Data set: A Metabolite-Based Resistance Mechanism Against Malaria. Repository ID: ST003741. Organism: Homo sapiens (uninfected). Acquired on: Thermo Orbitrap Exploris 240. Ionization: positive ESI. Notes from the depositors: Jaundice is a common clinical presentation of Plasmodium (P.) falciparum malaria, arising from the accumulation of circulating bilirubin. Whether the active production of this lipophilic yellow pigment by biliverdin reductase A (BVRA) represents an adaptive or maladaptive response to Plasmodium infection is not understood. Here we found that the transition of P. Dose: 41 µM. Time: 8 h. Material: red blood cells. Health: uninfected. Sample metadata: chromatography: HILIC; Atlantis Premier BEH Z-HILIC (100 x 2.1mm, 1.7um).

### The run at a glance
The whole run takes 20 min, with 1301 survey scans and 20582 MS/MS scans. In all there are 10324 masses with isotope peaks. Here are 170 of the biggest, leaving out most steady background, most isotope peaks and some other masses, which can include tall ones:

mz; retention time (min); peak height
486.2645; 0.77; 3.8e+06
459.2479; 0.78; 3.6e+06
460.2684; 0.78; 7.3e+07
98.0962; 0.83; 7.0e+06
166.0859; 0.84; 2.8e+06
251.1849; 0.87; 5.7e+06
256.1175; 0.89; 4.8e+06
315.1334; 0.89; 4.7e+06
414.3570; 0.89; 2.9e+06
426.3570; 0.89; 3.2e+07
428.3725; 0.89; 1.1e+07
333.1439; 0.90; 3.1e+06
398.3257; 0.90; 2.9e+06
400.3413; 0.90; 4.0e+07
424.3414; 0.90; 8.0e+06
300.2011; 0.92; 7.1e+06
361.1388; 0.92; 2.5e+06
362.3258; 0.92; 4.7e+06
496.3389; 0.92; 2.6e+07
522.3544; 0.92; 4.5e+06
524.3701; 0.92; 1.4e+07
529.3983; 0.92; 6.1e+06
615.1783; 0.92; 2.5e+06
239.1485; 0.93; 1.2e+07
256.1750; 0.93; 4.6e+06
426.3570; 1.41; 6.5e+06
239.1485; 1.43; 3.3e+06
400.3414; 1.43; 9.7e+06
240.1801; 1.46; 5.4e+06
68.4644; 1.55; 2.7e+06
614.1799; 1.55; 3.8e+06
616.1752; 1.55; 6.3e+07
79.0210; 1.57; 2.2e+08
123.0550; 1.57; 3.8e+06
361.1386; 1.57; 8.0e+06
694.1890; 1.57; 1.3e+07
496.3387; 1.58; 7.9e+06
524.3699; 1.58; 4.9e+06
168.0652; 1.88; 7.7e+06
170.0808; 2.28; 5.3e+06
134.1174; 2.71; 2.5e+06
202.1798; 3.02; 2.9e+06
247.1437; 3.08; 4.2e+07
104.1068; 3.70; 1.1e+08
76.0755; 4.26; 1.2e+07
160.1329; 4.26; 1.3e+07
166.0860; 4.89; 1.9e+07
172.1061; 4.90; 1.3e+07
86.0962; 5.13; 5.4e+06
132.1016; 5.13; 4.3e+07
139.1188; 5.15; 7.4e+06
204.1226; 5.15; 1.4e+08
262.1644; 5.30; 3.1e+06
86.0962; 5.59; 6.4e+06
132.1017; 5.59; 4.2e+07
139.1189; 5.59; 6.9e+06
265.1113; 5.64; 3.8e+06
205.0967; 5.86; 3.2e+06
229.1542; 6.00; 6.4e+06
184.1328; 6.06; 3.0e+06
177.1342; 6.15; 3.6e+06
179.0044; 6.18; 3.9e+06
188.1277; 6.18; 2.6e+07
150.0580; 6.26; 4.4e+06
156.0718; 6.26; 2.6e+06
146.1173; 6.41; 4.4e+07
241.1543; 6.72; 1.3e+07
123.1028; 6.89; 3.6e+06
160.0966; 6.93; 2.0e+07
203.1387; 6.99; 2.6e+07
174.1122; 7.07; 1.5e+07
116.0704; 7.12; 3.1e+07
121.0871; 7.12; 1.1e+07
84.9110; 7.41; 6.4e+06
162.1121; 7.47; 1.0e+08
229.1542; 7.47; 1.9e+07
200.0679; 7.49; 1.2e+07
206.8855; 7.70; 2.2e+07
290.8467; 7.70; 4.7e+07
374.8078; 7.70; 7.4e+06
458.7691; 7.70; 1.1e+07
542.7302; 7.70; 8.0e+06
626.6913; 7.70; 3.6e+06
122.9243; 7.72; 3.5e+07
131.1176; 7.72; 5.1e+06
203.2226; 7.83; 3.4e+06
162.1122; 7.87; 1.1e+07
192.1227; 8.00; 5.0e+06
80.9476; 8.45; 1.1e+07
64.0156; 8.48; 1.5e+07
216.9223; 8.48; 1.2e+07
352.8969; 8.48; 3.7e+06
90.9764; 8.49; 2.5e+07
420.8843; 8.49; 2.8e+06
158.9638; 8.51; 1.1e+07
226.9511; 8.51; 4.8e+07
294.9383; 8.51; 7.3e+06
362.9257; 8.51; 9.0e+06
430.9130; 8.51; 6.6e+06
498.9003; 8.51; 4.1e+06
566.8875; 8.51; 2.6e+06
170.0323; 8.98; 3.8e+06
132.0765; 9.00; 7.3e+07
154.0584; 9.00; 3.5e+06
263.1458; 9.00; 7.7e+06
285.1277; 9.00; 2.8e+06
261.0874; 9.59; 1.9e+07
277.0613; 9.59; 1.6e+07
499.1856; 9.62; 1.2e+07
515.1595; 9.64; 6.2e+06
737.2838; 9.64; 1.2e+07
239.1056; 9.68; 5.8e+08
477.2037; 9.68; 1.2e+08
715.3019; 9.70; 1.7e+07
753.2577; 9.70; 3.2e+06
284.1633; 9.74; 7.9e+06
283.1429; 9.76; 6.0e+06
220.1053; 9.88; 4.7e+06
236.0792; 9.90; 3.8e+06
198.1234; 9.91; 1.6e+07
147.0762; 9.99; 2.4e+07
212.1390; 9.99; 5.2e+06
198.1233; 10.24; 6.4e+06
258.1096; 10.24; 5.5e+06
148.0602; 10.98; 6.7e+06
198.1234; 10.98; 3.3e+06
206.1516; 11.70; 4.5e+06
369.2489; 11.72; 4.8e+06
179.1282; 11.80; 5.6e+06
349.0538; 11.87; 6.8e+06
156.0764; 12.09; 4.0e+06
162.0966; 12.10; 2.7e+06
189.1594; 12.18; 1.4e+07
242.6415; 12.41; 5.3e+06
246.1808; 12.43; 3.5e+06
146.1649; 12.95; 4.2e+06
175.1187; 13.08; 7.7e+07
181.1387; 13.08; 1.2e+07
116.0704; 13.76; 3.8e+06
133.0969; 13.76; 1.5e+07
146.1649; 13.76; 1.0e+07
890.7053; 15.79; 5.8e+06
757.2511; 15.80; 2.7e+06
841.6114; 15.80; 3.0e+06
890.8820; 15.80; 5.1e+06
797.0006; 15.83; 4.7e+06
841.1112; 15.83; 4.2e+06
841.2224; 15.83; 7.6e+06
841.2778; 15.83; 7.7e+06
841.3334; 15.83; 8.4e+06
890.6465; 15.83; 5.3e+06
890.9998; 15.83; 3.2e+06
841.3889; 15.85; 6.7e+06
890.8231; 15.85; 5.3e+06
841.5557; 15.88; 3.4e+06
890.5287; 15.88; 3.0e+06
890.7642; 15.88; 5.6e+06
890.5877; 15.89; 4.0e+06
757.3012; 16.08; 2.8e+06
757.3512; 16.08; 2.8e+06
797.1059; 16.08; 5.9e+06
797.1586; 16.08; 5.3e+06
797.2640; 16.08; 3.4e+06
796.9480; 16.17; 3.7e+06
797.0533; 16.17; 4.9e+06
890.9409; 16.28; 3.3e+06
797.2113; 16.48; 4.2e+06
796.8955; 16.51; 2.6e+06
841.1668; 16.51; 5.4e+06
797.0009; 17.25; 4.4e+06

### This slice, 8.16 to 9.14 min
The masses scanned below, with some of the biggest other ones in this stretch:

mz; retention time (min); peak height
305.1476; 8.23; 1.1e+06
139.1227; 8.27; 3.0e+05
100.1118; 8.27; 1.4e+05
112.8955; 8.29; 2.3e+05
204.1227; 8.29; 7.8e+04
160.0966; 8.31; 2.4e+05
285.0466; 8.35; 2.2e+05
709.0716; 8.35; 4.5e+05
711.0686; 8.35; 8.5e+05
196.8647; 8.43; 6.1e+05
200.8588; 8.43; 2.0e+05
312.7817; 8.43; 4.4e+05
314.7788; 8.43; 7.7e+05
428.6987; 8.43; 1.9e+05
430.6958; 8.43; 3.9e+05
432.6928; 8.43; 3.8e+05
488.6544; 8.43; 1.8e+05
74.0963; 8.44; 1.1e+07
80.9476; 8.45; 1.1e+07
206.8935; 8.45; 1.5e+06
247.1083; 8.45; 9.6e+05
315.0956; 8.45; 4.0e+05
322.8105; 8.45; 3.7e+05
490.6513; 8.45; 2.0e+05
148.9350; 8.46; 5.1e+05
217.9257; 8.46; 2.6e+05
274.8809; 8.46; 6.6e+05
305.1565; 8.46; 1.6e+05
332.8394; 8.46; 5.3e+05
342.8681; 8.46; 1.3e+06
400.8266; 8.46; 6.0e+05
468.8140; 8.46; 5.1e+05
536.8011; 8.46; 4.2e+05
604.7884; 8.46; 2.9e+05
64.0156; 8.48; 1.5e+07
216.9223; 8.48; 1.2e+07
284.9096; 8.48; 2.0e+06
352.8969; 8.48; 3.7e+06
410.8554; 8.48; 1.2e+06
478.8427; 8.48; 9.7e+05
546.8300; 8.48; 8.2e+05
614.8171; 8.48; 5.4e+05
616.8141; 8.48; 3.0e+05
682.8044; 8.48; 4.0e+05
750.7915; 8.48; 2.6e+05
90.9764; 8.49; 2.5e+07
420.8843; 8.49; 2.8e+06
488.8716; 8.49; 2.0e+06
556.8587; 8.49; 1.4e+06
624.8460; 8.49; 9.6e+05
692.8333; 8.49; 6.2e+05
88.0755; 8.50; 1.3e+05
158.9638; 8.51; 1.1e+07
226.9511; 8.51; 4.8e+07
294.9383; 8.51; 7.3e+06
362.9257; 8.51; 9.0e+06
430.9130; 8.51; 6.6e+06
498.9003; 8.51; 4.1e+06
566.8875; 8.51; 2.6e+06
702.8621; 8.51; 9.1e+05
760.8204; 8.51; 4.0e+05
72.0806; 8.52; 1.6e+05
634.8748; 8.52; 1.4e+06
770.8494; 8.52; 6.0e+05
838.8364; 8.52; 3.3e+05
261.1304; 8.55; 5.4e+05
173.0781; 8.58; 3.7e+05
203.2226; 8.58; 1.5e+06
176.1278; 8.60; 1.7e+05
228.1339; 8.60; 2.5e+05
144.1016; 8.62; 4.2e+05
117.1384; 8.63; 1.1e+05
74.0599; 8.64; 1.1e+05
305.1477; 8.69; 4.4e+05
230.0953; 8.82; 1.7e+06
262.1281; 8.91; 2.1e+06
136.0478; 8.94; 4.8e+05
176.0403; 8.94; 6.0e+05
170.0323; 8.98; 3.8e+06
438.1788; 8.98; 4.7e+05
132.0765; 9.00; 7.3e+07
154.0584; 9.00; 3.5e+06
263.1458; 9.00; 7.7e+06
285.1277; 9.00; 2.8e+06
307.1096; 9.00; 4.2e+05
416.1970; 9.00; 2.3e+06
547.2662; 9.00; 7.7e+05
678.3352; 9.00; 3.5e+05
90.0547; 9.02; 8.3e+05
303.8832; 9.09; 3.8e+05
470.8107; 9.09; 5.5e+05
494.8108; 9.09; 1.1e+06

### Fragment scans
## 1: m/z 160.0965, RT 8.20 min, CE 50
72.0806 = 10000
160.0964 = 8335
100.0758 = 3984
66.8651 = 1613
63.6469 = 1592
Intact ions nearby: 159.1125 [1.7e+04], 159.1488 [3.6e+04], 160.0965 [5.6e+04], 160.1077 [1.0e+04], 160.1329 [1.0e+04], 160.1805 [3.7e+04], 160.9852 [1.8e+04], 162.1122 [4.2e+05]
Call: C7H14NO3+; most likely C7H13NO3 as [M+H]+. No structure assigned. Class: Carboxylic acids and derivatives. The spectrum may be mixed.
Peaks:
  m/z 72.0806 C4H10N+ (C3H4O3 lost)
  m/z 100.0758 C5H10NO+ (C2H4O2 lost)
  m/z 160.0964 C7H14NO3+ (precursor)

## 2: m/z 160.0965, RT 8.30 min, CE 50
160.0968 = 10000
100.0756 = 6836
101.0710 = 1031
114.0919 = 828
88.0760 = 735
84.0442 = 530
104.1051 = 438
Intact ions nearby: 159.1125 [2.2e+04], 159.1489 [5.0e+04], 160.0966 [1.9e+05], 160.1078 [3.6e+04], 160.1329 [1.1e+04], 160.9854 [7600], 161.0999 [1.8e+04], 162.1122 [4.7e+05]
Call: C7H14NO3+; most likely C7H13NO3 as [M+H]+. No structure assigned.
Ranked candidates for C7H13NO3 [M+H]+:
  3-morpholin-4-ylpropanoic acid, O=C(O)CCN1CCOCC1, p=0.12
  other, p=0.88
Peaks:
  m/z 84.0442 C4H6NO+ (C3H8O2 lost)
  m/z 88.0760 C4H10NO+ (C3H4O2 lost)
  m/z 100.0756 C5H10NO+ (C2H4O2 lost)
  m/z 114.0919 C6H12NO+ (CH2O2 lost)
  m/z 160.0968 C7H14NO3+ (precursor)

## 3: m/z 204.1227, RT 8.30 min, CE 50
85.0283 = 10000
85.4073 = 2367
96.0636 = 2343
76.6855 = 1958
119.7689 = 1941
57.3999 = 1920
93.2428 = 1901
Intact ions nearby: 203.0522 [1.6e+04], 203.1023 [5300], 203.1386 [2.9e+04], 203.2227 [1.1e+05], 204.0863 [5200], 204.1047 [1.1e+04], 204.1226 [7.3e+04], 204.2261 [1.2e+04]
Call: Ion formula C9H18NO4+; adduct and structure open. This scan alone may not settle the call. Much of the strong signal is not assigned to this ion.

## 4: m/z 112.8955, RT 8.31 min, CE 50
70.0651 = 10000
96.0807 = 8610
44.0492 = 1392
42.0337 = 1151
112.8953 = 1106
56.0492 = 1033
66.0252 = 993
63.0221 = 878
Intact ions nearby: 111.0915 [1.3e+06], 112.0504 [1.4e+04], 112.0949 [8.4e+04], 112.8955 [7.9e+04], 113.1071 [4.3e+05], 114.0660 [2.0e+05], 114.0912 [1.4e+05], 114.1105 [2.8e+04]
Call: No formula scored well. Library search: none. The spectrum may be mixed.

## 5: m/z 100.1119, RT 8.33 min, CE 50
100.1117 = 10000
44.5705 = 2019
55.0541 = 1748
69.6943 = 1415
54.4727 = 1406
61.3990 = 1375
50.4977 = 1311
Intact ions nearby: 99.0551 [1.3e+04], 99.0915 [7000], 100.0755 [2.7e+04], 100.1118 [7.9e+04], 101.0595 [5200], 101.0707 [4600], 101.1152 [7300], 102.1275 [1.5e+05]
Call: Ion formula C6H14N+; adduct and structure open. This scan alone may not settle the call.

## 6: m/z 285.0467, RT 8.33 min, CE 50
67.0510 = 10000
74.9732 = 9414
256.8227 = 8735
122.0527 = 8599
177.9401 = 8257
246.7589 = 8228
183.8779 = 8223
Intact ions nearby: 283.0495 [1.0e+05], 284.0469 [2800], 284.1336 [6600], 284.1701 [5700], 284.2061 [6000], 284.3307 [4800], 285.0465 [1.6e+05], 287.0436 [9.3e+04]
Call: Reads as inorganic or metal-containing ion.

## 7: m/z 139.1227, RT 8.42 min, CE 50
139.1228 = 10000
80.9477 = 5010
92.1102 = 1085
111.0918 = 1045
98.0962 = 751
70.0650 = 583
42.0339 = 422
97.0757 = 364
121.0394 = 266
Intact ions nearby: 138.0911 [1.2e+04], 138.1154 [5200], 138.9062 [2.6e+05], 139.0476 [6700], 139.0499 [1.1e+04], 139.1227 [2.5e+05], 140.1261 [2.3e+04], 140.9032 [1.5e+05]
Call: Ion formula probably C8H15N2+. The spectrum may be mixed.

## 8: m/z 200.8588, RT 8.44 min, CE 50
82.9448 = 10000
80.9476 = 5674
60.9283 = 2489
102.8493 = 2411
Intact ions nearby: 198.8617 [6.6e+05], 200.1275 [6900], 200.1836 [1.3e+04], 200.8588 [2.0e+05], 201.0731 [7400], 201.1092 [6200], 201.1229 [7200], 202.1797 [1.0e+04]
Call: Reads as inorganic or metal-containing ion.

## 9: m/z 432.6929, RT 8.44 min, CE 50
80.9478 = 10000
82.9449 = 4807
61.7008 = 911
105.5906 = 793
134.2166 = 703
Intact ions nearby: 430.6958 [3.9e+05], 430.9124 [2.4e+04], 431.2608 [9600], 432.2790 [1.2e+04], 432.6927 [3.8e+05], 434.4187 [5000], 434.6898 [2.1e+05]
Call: Reads as inorganic or metal-containing ion. This scan alone may not settle the call.

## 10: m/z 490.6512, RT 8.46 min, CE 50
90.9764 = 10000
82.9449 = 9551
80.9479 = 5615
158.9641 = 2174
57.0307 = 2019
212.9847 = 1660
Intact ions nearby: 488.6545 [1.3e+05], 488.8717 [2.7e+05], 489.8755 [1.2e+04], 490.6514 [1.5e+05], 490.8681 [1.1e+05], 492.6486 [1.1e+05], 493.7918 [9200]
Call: Reads as inorganic or metal-containing ion.

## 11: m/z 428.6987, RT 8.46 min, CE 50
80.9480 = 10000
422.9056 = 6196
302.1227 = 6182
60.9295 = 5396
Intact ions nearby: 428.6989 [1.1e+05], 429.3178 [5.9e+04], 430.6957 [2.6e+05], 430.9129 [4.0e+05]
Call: Reads as inorganic or metal-containing ion.

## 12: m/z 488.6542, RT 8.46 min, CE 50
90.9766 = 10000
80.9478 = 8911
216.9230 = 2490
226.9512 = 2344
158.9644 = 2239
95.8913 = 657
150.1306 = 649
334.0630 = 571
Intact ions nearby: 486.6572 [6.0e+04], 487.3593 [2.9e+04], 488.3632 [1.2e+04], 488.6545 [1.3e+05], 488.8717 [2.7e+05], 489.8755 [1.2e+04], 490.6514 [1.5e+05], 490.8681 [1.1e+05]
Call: Reads as inorganic or metal-containing ion. The spectrum may be mixed.

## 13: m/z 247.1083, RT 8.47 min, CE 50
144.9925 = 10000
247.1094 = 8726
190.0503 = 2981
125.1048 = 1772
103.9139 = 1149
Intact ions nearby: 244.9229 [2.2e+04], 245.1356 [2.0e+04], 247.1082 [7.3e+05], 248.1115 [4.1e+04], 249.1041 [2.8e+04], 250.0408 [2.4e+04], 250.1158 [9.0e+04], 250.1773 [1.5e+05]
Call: C8H20N2NaO3S+; most likely C8H20N2O3S as [M+Na]+. No structure assigned. Class: Organic sulfonic acids and derivatives.
Ranked candidates for C8H20N2O3S [M+Na]+:
  3-[3-aminopropyl(dimethyl)azaniumyl]propane-1-sulfonate, C[N+](C)(CCCN)CCCS(=O)(=O)[O-], p=0.24
  other, p=0.76
Peaks:
  m/z 125.1048 C5H14N2Na+
  m/z 144.9925 C3H6NaO3S+
  m/z 190.0503 C5H13NNaO3S+ (C3H7N lost)
  m/z 247.1094 C8H20N2NaO3S+ (precursor)

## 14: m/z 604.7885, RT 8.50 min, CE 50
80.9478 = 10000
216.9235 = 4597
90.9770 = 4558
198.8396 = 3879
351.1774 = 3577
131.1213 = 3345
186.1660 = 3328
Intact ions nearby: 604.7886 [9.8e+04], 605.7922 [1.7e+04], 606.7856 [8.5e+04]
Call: Reads as inorganic or metal-containing ion.

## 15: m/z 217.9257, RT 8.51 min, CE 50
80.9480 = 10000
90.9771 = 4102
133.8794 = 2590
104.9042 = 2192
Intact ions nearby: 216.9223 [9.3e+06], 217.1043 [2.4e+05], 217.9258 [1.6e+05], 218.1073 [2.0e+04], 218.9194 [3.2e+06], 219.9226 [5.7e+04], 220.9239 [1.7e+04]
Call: Reads as inorganic or metal-containing ion.

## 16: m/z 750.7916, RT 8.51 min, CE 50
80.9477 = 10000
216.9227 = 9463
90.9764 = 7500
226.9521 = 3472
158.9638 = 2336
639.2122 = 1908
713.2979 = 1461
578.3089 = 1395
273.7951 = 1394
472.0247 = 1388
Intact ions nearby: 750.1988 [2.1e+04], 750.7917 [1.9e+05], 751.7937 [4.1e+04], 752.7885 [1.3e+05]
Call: Reads as salt cluster ion (C9H9O18Cl2Na12+).

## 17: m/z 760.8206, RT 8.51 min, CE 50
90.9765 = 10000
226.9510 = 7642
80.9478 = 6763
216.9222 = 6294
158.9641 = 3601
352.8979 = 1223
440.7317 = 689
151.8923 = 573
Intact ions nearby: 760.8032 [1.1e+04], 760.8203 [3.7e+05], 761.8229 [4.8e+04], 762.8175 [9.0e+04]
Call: Reads as salt cluster ion (C10H10O20ClNa12+).

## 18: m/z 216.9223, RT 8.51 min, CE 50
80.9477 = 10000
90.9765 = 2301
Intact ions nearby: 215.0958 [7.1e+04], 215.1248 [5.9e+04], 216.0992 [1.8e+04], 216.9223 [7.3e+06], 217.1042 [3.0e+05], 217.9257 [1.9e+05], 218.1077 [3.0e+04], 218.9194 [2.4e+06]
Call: Reads as salt cluster ion (C2O2ClF3Na3+).

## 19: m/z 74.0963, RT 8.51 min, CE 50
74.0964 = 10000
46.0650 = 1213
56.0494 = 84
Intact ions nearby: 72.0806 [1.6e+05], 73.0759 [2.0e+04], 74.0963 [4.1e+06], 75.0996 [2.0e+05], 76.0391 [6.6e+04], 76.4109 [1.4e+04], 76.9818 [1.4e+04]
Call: Ion formula C4H12N+; adduct and structure open. Class: Organonitrogen compounds.
Peaks:
  m/z 46.0650 C2H8N+ (C2H4 lost)
  m/z 74.0964 C4H12N+ (precursor)

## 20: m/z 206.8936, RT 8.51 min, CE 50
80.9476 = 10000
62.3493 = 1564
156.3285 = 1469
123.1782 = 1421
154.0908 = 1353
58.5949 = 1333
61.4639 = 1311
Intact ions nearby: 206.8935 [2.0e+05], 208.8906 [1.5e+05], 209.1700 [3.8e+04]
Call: Reads as salt cluster ion (CHO2Cl2Na4+). This scan alone may not settle the call.

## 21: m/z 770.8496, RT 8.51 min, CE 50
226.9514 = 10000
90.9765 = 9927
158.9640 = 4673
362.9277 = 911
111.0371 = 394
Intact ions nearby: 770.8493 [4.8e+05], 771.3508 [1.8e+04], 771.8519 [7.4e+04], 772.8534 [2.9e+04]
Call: Reads as salt cluster ion. This scan alone may not settle the call.

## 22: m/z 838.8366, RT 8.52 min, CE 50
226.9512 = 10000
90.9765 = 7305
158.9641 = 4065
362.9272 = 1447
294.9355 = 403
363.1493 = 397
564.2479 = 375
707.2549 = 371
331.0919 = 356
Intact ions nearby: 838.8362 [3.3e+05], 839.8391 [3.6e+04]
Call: Reads as salt cluster ion. This scan alone may not settle the call.

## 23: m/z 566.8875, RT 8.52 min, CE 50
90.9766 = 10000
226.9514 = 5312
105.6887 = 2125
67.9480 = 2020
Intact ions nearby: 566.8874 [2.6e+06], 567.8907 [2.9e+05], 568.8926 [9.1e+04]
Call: Reads as salt cluster ion.

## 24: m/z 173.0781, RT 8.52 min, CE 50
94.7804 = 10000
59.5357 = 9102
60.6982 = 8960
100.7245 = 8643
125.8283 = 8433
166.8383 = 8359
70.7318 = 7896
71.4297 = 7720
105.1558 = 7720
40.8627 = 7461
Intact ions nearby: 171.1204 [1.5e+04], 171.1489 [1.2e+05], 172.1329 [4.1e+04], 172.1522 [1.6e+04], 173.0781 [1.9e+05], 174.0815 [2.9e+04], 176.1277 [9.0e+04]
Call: Ion formula C6H14NaO4+; adduct and structure open. Another ion of the same compound would help confirm this. Much of the strong signal is not assigned to this ion.

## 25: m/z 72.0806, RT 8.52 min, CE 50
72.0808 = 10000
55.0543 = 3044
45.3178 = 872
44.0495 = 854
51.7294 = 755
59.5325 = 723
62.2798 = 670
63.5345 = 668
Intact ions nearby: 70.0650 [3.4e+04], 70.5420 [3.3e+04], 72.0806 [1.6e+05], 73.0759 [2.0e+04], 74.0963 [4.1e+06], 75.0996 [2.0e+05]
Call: C4H10N+; most likely C4H9N as [M+H]+. No structure assigned.
Ranked candidates:
  Pyrrolidine, C1CCNC1 as [M+H]+, p=0.22
  1-aminobutan-2-ol, CCC(O)CN as [M+H-H2O]+, p=0.03
  other, p=0.75
Peaks:
  m/z 44.0495 C2H6N+ (C2H4 lost)
  m/z 55.0543 C4H7+ (NH3 lost)
  m/z 72.0808 C4H10N+ (precursor)

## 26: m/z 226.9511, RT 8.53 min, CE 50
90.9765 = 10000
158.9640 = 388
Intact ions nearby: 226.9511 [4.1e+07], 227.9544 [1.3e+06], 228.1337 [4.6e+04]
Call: Reads as salt cluster ion.

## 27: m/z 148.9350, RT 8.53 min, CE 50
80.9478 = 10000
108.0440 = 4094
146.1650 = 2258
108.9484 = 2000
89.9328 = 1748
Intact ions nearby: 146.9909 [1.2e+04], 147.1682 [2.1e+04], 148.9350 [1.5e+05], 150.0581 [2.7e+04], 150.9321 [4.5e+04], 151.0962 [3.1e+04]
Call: Reads as inorganic or metal-containing ion.

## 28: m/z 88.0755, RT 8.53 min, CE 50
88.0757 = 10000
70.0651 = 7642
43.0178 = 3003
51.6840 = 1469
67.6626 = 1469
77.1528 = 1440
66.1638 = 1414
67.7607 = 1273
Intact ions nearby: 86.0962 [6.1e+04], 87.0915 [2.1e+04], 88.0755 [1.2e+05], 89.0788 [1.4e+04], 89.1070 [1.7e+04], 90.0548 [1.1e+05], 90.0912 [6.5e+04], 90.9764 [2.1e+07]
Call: C4H10NO+; most likely C4H9NO as [M+H]+. No structure assigned.
Ranked candidates for C4H9NO [M+H]+:
  Dimethylacetamide, CC(=O)N(C)C, p=0.24
  3-aminobutan-2-one, CC(=O)C(C)N, p=0.07
  pyrrolidin-3-ol, OC1CCNC1, p=0.04
  2-(1-Aziridinyl)ethanol, OCCN1CC1, p=0.03
  other, p=0.62
Peaks:
  m/z 43.0178 C2H3O+ (C2H7N lost)
  m/z 70.0651 C4H8N+ (H2O lost)
  m/z 88.0757 C4H10NO+ (precursor)

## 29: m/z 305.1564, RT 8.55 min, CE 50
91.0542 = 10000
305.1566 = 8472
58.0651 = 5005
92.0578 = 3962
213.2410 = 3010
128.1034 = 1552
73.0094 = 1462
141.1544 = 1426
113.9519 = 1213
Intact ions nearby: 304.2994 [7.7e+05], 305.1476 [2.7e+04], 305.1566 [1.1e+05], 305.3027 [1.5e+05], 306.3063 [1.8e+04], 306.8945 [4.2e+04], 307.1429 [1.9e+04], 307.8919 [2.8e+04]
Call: By mass alone: 91.0542 C7H7+, 58.0651 C3H8N+. No formula scored well. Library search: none. The spectrum may be mixed.

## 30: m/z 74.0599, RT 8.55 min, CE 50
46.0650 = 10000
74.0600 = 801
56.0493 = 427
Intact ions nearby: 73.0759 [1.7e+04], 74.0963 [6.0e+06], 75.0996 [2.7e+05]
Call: Tentatively Dimethylformamide, CN(C)C=O (C3H7NO, [M+H]+). The spectrum may be mixed.
Ranked candidates for C3H7NO [M+H]+:
  Dimethylformamide, CN(C)C=O, p=0.53
  N-Methylacetamide, CNC(C)=O, p=0.13
  Aminoacetone, CC(=O)CN, p=0.04
  Propanamide, CCC(N)=O, p=0.03
  other, p=0.27
Peaks:
  m/z 46.0650 C2H8N+ (CO lost)
  m/z 56.0493 C3H6N+ (H2O lost)
  m/z 74.0600 C3H8NO+ (precursor)

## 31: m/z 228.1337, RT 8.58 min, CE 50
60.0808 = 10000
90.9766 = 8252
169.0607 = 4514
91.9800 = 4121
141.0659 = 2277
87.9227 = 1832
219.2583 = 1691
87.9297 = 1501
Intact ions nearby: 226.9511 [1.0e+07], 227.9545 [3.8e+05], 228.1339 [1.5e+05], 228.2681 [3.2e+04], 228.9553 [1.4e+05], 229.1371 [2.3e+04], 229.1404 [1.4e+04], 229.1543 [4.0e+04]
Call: Ion formula probably C10H18N3O3+. Another ion of the same compound would help confirm this. The spectrum may be mixed.

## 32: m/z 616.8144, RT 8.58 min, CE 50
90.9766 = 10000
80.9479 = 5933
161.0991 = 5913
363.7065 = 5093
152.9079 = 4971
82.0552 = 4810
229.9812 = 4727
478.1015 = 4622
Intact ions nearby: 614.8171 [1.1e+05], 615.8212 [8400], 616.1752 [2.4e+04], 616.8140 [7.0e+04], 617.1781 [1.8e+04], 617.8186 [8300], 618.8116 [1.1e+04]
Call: Reads as inorganic or metal-containing ion.

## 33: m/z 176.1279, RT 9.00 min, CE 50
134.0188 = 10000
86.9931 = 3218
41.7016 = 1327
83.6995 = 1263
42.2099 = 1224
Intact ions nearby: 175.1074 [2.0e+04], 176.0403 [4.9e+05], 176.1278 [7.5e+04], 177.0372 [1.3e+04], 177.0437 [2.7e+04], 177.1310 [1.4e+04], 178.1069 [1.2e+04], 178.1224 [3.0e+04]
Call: Ion formula probably C8H18NO3+. This scan alone may not settle the call. Much of the strong signal is not assigned to this ion. The spectrum may be mixed.

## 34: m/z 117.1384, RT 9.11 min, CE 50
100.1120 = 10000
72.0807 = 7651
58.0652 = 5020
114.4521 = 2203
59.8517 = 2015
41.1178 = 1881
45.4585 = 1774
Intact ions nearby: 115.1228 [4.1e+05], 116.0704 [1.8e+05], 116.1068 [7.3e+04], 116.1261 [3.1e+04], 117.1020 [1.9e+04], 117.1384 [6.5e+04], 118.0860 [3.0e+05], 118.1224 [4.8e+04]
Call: C6H17N2+; most likely C6H16N2 as [M+H]+. No structure assigned. Class: Organonitrogen compounds.
Peaks:
  m/z 58.0652 C3H8N+ (C3H9N lost)
  m/z 72.0807 C4H10N+ (C2H7N lost)
  m/z 100.1120 C6H14N+ (NH3 lost)

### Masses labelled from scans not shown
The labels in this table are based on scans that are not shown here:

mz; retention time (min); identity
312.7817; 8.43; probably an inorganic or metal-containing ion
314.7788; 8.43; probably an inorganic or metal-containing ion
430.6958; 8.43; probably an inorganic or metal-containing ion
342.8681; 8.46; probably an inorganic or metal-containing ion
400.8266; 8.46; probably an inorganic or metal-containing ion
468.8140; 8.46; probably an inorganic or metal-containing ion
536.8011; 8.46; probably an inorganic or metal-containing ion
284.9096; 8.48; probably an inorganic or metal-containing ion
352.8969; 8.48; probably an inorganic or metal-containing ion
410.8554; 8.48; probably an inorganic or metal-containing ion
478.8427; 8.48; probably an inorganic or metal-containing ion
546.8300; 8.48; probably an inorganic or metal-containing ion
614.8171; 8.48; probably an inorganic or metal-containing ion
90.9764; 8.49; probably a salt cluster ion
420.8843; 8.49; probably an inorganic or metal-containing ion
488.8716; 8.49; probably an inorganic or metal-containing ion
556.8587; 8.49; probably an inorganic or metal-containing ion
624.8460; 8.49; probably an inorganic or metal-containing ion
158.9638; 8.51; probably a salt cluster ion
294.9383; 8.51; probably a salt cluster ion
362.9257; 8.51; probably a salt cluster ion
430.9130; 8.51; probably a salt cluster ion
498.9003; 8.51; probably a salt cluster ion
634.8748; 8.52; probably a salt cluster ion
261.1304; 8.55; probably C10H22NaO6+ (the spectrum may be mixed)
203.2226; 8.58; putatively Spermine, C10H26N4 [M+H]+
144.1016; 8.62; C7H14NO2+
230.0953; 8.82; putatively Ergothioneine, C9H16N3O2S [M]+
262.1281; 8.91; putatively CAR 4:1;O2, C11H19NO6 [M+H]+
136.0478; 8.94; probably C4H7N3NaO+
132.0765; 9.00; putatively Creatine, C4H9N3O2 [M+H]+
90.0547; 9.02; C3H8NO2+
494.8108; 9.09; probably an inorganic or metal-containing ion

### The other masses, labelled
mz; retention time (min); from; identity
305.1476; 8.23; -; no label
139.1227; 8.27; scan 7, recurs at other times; tentatively C8H15N2+ (the spectrum may be mixed) (perhaps background, or a peak's tail)
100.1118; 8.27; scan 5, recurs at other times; probably C6H14N+ (perhaps background, or a peak's tail)
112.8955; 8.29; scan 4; no label
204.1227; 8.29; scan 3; probably C9H18NO4+ (the spectrum may be mixed)
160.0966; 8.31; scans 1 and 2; probably C7H13NO3 [M+H]+ (the spectrum may be mixed)
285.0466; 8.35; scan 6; probably an inorganic or metal-containing ion
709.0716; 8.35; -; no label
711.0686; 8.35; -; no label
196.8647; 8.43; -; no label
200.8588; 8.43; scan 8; probably an inorganic or metal-containing ion
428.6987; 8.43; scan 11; probably an inorganic or metal-containing ion
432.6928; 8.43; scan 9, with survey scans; probably an isotope peak of 430.6958
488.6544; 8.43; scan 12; probably an inorganic or metal-containing ion
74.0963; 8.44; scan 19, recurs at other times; C4H12N+ (perhaps background, or a peak's tail)
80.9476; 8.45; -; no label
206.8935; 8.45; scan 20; probably a salt cluster ion
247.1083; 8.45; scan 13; probably C8H20N2O3S [M+Na]+
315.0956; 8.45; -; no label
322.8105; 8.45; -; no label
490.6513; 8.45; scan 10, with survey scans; probably an isotope peak of 488.6544
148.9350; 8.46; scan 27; probably an inorganic or metal-containing ion
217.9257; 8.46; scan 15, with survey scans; probably an isotope peak of 216.9223
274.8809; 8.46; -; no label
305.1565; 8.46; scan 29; no label
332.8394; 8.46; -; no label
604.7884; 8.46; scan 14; probably an inorganic or metal-containing ion
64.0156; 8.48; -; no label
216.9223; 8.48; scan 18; probably a salt cluster ion
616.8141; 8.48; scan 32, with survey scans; probably an isotope peak of 614.8171
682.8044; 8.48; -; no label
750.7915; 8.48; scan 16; probably a salt cluster ion
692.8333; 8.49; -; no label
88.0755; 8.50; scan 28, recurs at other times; probably C4H9NO [M+H]+ (perhaps background, or a peak's tail)
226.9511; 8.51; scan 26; probably a salt cluster ion
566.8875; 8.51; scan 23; probably a salt cluster ion
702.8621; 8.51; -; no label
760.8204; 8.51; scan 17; probably a salt cluster ion
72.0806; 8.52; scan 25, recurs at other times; probably C4H9N [M+H]+ (perhaps background, or a peak's tail)
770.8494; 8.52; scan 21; probably a salt cluster ion
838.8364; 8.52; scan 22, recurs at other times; probably a salt cluster ion (perhaps background, or a peak's tail)
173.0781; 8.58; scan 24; probably C6H14NaO4+ (the spectrum may be mixed)
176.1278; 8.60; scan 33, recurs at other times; tentatively C8H18NO3+ (the spectrum may be mixed) (perhaps background, or a peak's tail)
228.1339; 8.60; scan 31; tentatively C10H18N3O3+ (the spectrum may be mixed)
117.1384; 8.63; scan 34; probably C6H16N2 [M+H]+
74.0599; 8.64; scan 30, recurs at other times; tentatively Dimethylformamide, C3H7NO [M+H]+ (the spectrum may be mixed), usually a lab contaminant (perhaps background, or a peak's tail)
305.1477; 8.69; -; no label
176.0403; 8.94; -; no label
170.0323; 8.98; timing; probably [M+K]+ of the molecule that gives 132.0765 (putatively Creatine)
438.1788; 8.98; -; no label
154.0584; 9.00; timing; probably [M+Na]+ of the molecule that gives 132.0765 (putatively Creatine)
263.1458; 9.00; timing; probably [2M+H]+ of the molecule that gives 132.0765 (putatively Creatine)
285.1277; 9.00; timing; probably [2M+Na]+ of the molecule that gives 132.0765 (putatively Creatine)
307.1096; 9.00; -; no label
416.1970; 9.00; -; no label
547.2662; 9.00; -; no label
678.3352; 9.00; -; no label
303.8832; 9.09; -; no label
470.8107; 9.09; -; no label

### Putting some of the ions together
- At 9.00 min, 5 masses probably come from one molecule, putatively Creatine (C4H9N3O2): 132.0765 [M+H]+, 154.0584 [M+Na]+, 170.0323 [M+K]+, 263.1458 [2M+H]+ and 285.1277 [2M+Na]+.